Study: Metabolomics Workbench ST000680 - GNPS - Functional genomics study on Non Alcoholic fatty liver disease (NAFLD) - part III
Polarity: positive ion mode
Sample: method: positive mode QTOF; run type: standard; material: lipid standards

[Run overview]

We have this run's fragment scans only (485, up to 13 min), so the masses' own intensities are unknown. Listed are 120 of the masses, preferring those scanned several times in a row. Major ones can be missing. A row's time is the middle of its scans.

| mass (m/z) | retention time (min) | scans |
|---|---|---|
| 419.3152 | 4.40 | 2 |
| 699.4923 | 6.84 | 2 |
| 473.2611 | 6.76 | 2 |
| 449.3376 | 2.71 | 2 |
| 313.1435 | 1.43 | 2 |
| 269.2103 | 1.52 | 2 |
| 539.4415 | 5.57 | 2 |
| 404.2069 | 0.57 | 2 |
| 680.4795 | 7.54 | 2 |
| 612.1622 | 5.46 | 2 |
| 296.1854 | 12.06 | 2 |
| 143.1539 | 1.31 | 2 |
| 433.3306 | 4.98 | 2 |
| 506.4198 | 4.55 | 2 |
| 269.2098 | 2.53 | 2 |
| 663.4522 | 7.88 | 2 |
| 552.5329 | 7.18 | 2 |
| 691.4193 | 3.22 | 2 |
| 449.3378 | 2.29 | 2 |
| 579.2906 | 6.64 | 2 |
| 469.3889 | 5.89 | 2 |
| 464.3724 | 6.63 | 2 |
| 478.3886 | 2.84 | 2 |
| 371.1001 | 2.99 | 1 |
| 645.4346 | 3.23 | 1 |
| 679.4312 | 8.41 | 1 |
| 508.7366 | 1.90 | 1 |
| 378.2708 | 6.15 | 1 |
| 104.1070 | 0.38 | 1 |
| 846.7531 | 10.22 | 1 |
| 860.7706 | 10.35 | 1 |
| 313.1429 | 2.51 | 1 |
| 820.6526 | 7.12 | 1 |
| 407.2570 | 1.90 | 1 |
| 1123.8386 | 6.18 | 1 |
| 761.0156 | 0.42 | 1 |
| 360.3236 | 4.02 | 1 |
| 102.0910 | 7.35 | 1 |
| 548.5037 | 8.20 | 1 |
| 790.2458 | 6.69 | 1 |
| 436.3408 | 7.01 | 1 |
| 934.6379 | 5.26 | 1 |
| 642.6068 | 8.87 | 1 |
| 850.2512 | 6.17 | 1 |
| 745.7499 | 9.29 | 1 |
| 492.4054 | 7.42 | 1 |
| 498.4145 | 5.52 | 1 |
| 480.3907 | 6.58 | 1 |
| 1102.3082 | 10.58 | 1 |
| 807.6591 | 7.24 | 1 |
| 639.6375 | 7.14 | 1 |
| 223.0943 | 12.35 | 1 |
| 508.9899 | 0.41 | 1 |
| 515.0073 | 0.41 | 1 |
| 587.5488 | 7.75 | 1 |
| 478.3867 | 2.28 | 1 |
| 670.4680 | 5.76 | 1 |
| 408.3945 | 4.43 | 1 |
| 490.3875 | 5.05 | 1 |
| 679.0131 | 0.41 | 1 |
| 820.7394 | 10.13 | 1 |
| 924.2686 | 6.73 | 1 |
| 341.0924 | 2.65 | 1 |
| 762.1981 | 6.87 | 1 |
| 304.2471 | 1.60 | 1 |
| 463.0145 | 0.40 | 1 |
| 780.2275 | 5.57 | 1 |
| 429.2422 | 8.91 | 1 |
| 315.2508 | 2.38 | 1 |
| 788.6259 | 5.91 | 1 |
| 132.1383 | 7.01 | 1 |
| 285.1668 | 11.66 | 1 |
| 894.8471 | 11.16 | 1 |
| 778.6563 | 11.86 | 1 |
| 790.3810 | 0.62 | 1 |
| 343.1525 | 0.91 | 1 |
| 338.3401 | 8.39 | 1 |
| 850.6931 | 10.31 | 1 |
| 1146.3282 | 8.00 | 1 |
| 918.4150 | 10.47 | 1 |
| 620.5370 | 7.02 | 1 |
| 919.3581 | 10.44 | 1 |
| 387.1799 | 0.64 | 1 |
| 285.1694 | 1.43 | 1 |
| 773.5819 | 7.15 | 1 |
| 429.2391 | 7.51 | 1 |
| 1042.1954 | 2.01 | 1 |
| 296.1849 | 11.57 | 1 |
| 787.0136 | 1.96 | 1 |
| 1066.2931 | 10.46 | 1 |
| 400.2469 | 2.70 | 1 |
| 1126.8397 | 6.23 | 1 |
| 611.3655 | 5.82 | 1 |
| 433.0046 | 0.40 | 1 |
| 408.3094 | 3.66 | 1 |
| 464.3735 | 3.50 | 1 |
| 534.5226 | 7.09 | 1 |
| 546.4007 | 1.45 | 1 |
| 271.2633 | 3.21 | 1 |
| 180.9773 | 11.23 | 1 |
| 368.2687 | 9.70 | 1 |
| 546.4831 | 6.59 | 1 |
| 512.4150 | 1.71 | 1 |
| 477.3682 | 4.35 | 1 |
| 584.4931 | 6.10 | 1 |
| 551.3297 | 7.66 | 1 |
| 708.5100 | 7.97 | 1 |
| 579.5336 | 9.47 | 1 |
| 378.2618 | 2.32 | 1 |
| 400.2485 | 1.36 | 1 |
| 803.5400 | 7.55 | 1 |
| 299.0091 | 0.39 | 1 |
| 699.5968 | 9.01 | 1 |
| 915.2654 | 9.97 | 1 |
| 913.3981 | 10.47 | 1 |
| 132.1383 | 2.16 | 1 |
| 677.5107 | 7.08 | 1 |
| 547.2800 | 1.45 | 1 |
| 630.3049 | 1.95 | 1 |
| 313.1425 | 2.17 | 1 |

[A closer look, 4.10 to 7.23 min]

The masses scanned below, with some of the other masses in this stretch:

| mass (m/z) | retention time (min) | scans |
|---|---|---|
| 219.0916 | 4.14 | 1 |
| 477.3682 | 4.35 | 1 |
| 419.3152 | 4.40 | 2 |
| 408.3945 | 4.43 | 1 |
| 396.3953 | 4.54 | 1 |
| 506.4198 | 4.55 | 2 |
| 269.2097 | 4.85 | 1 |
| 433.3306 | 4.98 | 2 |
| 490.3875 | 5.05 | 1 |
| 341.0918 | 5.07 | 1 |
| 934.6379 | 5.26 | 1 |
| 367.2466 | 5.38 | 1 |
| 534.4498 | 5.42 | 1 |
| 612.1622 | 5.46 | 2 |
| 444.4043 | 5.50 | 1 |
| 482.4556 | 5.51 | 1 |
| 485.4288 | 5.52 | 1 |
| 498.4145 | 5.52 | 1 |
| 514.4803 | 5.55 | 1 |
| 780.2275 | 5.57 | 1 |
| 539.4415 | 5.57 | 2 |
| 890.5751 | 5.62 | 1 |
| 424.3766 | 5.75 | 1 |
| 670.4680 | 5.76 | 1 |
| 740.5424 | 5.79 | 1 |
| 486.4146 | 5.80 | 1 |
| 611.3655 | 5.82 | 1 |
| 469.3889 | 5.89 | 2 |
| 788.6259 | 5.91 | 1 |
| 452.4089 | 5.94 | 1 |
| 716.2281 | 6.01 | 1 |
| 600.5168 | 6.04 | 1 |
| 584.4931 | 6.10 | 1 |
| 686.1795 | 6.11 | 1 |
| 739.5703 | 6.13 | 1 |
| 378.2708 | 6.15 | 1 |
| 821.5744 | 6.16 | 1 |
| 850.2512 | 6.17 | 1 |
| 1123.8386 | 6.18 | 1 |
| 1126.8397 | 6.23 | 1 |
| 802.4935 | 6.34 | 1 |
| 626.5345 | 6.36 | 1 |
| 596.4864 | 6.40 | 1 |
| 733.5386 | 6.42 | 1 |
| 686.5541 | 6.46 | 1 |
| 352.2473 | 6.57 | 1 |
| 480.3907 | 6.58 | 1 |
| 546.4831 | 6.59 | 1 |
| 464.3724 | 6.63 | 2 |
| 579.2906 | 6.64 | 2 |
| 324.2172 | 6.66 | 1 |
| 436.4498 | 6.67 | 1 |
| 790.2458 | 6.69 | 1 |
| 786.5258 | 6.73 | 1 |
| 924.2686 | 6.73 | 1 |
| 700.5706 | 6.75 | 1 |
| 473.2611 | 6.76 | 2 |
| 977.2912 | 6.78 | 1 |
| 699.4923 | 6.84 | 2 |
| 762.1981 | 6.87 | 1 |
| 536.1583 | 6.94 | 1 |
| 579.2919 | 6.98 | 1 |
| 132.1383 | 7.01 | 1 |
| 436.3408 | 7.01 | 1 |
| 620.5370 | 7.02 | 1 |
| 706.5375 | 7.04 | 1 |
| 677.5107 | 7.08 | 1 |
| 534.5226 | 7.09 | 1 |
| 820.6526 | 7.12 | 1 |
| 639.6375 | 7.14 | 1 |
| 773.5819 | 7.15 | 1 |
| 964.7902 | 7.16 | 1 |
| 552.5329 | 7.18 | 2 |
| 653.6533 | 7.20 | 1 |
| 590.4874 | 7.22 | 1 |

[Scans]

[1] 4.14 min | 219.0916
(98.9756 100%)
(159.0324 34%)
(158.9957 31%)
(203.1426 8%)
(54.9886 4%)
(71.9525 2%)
Likely metal adduct ion. Estimated probability 0.71.

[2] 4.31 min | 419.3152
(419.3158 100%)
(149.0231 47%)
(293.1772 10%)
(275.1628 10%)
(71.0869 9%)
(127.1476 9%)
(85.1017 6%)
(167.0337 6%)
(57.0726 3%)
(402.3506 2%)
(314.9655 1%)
Likely Diisononyl phthalate, CC(C)CCCCCCOC(=O)c1ccccc1C(=O)OCCCCCCC(C)C or a close isomer (C26H42O4, [M+H]+). Estimated probability 0.76. Likely class: Benzene and substituted derivatives.
Assigned peaks:
- m/z 71.0869 C5H11+
- m/z 85.1017 C6H13+
- m/z 127.1476 C9H19+
- m/z 149.0231 C8H5O3+
- m/z 167.0337 C8H7O4+
- m/z 275.1628 C17H23O3+
- m/z 293.1772 C17H25O4+
- m/z 419.3158 C26H43O4+ precursor

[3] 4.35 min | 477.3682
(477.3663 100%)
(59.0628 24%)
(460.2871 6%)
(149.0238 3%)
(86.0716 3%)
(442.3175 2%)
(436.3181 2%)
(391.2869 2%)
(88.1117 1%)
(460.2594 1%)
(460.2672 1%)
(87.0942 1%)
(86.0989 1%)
Ion formula probably C28H49N2O4+. This ion alone may not settle the call.

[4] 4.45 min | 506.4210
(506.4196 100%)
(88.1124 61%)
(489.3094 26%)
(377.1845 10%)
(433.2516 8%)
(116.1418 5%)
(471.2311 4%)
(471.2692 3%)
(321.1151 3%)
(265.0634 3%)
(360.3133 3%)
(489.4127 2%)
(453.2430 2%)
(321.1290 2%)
Low-mass fragments fit 116.1418 C7H18N+, 88.1124 C5H14N+. No confident formula. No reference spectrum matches.

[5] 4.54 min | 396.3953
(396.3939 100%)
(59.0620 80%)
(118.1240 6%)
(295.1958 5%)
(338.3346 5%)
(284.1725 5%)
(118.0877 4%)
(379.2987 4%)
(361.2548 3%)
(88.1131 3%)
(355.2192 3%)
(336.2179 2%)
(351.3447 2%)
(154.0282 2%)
Ion formula probably C24H50N3O+. This ion alone may not settle the call. Estimated probability 0.51.
Assigned peaks:
- m/z 59.0620 C2H7N2+
- m/z 118.1240 C6H16NO+
- m/z 396.3939 C24H50N3O+ precursor

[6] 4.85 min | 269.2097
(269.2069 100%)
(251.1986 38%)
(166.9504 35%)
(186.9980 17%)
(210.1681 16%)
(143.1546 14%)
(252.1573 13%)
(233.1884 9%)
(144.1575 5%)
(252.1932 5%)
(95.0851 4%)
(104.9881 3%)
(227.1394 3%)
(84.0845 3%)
Neutral losses: H2O to 251.1986, 2 H2O to 233.1884. No confident formula. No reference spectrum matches.

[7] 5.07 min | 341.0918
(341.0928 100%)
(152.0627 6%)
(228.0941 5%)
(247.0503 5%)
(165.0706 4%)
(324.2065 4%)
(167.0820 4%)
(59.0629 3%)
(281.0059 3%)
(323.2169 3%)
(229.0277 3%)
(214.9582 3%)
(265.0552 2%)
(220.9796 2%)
Ion formula probably C19H18O4P+.

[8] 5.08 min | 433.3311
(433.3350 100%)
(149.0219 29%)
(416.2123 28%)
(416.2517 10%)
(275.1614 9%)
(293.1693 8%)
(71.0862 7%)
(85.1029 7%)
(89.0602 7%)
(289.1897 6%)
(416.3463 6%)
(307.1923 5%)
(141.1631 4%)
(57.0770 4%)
C27H45O4+; most likely C27H44O4 as [M+H]+. No structure assigned.

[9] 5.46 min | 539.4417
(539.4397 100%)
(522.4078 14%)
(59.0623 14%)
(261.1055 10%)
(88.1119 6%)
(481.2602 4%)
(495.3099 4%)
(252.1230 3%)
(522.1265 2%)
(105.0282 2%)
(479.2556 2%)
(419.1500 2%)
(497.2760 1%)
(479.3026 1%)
Ion formula probably C31H59N2O5+. This ion alone may not settle the call.

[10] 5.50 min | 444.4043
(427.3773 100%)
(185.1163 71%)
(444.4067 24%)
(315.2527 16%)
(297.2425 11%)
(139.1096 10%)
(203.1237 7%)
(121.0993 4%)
C26H54NO4+; most likely C26H50O4 as [M+NH4]+. No structure assigned. Estimated probability 1.00. Likely class: Fatty Acyls.
Assigned peaks:
- m/z 121.0993 C9H13+
- m/z 185.1163 C10H17O3+
- m/z 315.2527 C18H35O4+
- m/z 427.3773 C26H51O4+
- m/z 444.4067 C26H54NO4+ precursor

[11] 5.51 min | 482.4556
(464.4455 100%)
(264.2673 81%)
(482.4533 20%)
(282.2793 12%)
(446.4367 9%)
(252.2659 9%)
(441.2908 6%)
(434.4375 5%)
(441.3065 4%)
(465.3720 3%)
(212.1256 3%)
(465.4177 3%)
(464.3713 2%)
Cer 18:1;O2/12:0, C30H59NO3, [M+H]+; ceramide by its class-specific fragments.
Assigned peaks:
- m/z 252.2659 C17H34N+
- m/z 264.2673 C18H34N+
- m/z 282.2793 C18H36NO+
- m/z 434.4375 C29H56NO+
- m/z 446.4367 C30H56NO+
- m/z 464.4455 C30H58NO2+
- m/z 482.4533 C30H60NO3+ precursor

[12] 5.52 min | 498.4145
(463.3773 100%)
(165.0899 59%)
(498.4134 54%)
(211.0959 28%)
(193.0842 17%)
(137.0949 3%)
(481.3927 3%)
C29H56NO5+; most likely C29H52O5 as [M+NH4]+. No structure assigned. Estimated probability 0.98.
Assigned peaks:
- m/z 165.0899 C10H13O2+
- m/z 193.0842 C11H13O3+
- m/z 211.0959 C11H15O4+
- m/z 463.3773 C29H51O4+
- m/z 498.4134 C29H56NO5+ precursor

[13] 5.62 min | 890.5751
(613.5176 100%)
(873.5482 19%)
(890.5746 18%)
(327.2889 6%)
C46H85NO13P+; most likely C46H81O13P as [M+NH4]+. No structure assigned. Estimated probability 0.99. Likely class: Glycerophospholipids.
Assigned peaks:
- m/z 327.2889 C20H39O3+
- m/z 613.5176 C40H69O4+
- m/z 873.5482 C46H82O13P+
- m/z 890.5746 C46H85NO13P+ precursor

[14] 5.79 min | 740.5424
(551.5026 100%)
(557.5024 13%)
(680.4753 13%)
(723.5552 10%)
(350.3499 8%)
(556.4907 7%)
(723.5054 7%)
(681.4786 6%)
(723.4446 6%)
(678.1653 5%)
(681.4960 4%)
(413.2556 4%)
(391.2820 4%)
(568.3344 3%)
PG 32:0, C38H75O10P, [M+NH4]+; phosphatidylglycerol (or its isomer BMP) by its class-specific fragments.
Assigned peaks:
- m/z 551.5026 C35H67O4+
- m/z 556.4907 C33H66NO5+
- m/z 557.5024 C34H70O3P+

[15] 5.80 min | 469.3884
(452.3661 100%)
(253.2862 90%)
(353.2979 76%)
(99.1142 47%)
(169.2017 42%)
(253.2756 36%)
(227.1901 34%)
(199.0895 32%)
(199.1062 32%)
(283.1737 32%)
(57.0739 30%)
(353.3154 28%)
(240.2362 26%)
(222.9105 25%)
Composition C28H53O5+; not identified further. This ion alone may not settle the call.

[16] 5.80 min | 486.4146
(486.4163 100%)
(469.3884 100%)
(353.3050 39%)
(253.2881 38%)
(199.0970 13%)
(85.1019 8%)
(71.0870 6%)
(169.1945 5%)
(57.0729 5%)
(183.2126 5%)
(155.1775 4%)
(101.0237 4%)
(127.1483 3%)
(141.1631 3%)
C28H56NO5+; most likely C28H52O5 as [M+NH4]+. No structure assigned. Estimated probability 0.97.
Assigned peaks:
- m/z 71.0870 C5H11+
- m/z 85.1019 C6H13+
- m/z 155.1775 C11H23+
- m/z 169.1945 C12H25+
- m/z 199.0970 C10H15O4+
- m/z 253.2881 C18H37+
- m/z 353.3050 C22H41O3+
- m/z 469.3884 C28H53O5+
- m/z 486.4163 C28H56NO5+ precursor

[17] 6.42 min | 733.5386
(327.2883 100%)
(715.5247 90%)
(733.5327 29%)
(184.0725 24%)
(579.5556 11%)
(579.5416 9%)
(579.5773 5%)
Neutral losses: H2O to 715.5247. Candidate ion formulas, none certain: C42H73N2O8+ 0.14. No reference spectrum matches.

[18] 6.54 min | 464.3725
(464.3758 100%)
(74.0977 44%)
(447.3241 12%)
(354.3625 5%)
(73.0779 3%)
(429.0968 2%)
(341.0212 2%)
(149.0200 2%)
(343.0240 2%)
Ion formula probably C28H50NO4+. This scan alone may not settle the call. Estimated probability 0.74.
Assigned peaks:
- m/z 74.0977 C4H12N+
- m/z 464.3758 C28H50NO4+ precursor

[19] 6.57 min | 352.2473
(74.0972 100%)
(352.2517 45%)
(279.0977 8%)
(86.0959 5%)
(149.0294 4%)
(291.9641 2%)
Composition C20H34NO4+; not identified further. Estimated probability 0.95.
Assigned peaks:
- m/z 74.0972 C4H12N+
- m/z 86.0959 C5H12N+
- m/z 352.2517 C20H34NO4+ precursor

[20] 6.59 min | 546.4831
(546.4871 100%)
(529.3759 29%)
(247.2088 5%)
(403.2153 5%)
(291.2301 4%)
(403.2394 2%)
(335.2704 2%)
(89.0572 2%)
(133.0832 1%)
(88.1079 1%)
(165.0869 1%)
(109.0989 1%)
Composition C33H65NNaO3+; not identified further. This ion alone may not settle the call.

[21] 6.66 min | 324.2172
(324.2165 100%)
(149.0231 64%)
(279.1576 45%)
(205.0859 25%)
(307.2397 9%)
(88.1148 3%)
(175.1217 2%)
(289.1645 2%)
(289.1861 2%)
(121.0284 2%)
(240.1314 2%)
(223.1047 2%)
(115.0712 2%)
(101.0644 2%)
Neutral losses: C2H7N to 279.1576. Candidate ion formulas, none certain: C18H30NO4+ 0.49. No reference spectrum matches.

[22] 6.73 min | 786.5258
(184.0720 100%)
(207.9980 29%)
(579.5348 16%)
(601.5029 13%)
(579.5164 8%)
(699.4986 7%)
Ion formula probably C40H78NNaO10P+. Estimated probability 0.73.

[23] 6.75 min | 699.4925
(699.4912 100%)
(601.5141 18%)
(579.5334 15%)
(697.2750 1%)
Likely the lipid PA 34:0 (C37H73O8P, [M+Na]+). Estimated probability 0.72.
Assigned peaks:
- m/z 579.5334 C35H72NaO4+
- m/z 601.5141 C37H70NaO4+
- m/z 699.4912 C37H73NaO8P+ precursor

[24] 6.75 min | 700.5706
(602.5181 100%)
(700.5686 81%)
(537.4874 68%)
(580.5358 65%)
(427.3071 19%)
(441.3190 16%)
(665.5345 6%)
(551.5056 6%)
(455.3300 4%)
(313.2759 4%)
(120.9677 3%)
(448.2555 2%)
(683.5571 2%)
Candidate ion formulas, none certain: C40H78NO8+ 0.57; C40H79NO6P+ 0.09. The first would be C40H77NO8 as [M+H]+. Under C40H78NO8+: assigned product ions: 665.5345 C40H73O7+, 602.5181 C38H68NO4+, 551.5056 C35H67O4+, 537.4874 C34H65O4+, 441.3190 C25H45O6+, 427.3071 C24H43O6+. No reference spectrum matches.

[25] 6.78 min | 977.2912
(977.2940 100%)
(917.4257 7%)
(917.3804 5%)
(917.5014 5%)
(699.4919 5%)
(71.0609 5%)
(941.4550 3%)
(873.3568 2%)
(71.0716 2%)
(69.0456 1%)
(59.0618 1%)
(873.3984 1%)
Low-mass fragments fit 71.0609 C3H7N2+, 69.0456 C3H5N2+, 59.0618 C2H7N2+. No confident formula. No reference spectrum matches.

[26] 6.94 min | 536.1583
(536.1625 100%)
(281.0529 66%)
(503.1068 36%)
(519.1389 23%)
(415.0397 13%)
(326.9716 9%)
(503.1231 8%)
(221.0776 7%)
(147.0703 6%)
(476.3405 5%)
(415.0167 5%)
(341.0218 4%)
Likely siloxane background ion. Estimated probability 0.95.

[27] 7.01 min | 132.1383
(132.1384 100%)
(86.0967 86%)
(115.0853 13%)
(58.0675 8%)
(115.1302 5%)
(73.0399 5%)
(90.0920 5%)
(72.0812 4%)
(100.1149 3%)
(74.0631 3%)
C7H18NO+; most likely C7H17NO as [M+H]+. No structure assigned. Estimated probability 0.91. Likely class: Organonitrogen compounds.
Assigned peaks:
- m/z 72.0812 C4H10N+
- m/z 86.0967 C5H12N+
- m/z 90.0920 C4H12NO+
- m/z 132.1384 C7H18NO+ precursor

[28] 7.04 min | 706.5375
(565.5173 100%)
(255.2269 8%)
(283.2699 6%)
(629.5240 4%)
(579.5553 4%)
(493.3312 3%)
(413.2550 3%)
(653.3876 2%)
Lipid: PE 33:0 (C38H76NO8P, [M+H]+).
Assigned peaks:
- m/z 565.5173 C36H69O4+
- m/z 629.5240 C37H74O5P+

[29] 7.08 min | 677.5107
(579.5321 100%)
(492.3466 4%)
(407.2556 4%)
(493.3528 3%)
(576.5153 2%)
Ion formula probably C37H74O8P+. Estimated probability 0.76.
Assigned peaks:
- m/z 579.5321 C37H71O4+

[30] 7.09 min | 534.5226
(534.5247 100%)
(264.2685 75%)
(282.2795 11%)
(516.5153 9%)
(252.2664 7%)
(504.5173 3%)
Composition C35H68NO2+; not identified further. Estimated probability 1.00.
Assigned peaks:
- m/z 252.2664 C17H34N+
- m/z 264.2685 C18H34N+
- m/z 282.2795 C18H36NO+
- m/z 516.5153 C35H66NO+
- m/z 534.5247 C35H68NO2+ precursor

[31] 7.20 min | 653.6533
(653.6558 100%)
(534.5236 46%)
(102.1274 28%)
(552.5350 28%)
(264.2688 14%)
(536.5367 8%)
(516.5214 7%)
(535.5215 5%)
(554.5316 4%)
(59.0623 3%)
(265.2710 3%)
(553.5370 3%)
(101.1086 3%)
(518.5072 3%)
Low-mass fragments fit 102.1274 C6H16N+, 101.1086 C5H13N2+. Candidate ion formulas, none certain: C41H85N2O3+ 0.20. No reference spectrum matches.

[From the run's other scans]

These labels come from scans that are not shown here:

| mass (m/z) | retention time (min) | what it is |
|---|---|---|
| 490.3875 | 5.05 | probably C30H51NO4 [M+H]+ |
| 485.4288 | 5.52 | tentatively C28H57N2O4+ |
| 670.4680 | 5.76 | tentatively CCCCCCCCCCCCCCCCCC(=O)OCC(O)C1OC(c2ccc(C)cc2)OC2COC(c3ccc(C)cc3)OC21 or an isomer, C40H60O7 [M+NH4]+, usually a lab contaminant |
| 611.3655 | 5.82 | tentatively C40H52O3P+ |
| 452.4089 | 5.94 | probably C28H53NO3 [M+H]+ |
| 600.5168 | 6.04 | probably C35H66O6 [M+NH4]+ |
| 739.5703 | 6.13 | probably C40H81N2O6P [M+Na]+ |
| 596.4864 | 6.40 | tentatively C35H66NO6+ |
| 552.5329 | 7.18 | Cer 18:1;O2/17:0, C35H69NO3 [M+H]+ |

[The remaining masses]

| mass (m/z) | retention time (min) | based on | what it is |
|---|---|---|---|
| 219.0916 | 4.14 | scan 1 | probably a metal adduct ion |
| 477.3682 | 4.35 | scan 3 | tentatively C28H49N2O4+ |
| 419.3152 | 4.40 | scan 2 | likely Diisononyl phthalate or an isomer, C26H42O4 [M+H]+, usually a lab contaminant |
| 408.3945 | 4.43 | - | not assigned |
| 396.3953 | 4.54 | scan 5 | tentatively C24H50N3O+ |
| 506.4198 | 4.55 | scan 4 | not assigned |
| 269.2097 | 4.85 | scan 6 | not assigned |
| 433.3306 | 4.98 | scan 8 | probably C27H44O4 [M+H]+ |
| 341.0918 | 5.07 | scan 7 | tentatively C19H18O4P+ |
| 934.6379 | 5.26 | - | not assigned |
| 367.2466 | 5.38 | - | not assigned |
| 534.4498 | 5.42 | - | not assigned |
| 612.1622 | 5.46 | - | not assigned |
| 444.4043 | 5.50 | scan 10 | probably C26H50O4 [M+NH4]+ |
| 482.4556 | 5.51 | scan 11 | Cer 18:1;O2/12:0, C30H59NO3 [M+H]+ |
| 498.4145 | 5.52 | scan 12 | probably C29H52O5 [M+NH4]+ |
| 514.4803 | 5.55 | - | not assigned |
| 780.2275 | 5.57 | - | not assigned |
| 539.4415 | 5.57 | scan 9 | tentatively C31H59N2O5+ |
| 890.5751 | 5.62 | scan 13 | probably C46H81O13P [M+NH4]+ |
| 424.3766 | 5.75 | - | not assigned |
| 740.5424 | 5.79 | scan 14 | PG 32:0 or its isomer BMP, C38H75O10P [M+NH4]+ |
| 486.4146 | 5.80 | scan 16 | probably C28H52O5 [M+NH4]+ |
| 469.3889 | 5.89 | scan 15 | probably C28H53O5+ |
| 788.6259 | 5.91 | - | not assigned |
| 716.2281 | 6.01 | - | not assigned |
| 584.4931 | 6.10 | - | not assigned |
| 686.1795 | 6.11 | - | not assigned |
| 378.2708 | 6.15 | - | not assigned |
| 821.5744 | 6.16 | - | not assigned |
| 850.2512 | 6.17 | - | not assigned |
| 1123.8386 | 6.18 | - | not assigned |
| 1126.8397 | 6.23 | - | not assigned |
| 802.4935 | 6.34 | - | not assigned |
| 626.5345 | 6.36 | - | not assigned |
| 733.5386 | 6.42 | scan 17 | not assigned |
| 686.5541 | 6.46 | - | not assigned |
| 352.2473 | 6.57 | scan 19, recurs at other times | C20H34NO4+ (perhaps background, or a peak's tail) |
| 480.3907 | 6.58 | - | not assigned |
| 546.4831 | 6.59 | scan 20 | probably C33H65NNaO3+ |
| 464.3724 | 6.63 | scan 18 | tentatively C28H50NO4+ |
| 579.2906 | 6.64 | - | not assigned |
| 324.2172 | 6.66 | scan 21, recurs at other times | not assigned (perhaps background, or a peak's tail) |
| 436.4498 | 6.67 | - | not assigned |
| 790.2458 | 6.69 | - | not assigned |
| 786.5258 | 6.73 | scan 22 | tentatively C40H78NNaO10P+ |
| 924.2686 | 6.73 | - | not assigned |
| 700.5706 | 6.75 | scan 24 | not assigned |
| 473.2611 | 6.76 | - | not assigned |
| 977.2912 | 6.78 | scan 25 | not assigned |
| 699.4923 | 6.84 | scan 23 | likely PA 34:0, C37H73O8P [M+Na]+ |
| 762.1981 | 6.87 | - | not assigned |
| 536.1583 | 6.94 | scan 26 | probably a siloxane background ion |
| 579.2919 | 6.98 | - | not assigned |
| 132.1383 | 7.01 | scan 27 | probably C7H17NO [M+H]+ |
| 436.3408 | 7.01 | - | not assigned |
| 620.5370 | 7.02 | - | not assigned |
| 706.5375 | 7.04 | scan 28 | PE 33:0, C38H76NO8P [M+H]+ |
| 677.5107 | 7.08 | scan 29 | tentatively C37H74O8P+ |
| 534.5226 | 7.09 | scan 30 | C35H68NO2+ |
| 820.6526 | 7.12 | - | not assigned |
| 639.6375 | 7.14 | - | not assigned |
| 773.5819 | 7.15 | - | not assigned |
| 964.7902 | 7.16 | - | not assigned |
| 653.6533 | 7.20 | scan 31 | not assigned |
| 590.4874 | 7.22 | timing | probably [M+K]+ of the molecule that gives 552.5329 (Cer 18:1;O2/17:0) |

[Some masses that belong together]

- At 7.18 min, 2 masses probably come from one molecule, Cer 18:1;O2/17:0 (C35H69NO3): 552.5329 [M+H]+ and 590.4874 [M+K]+.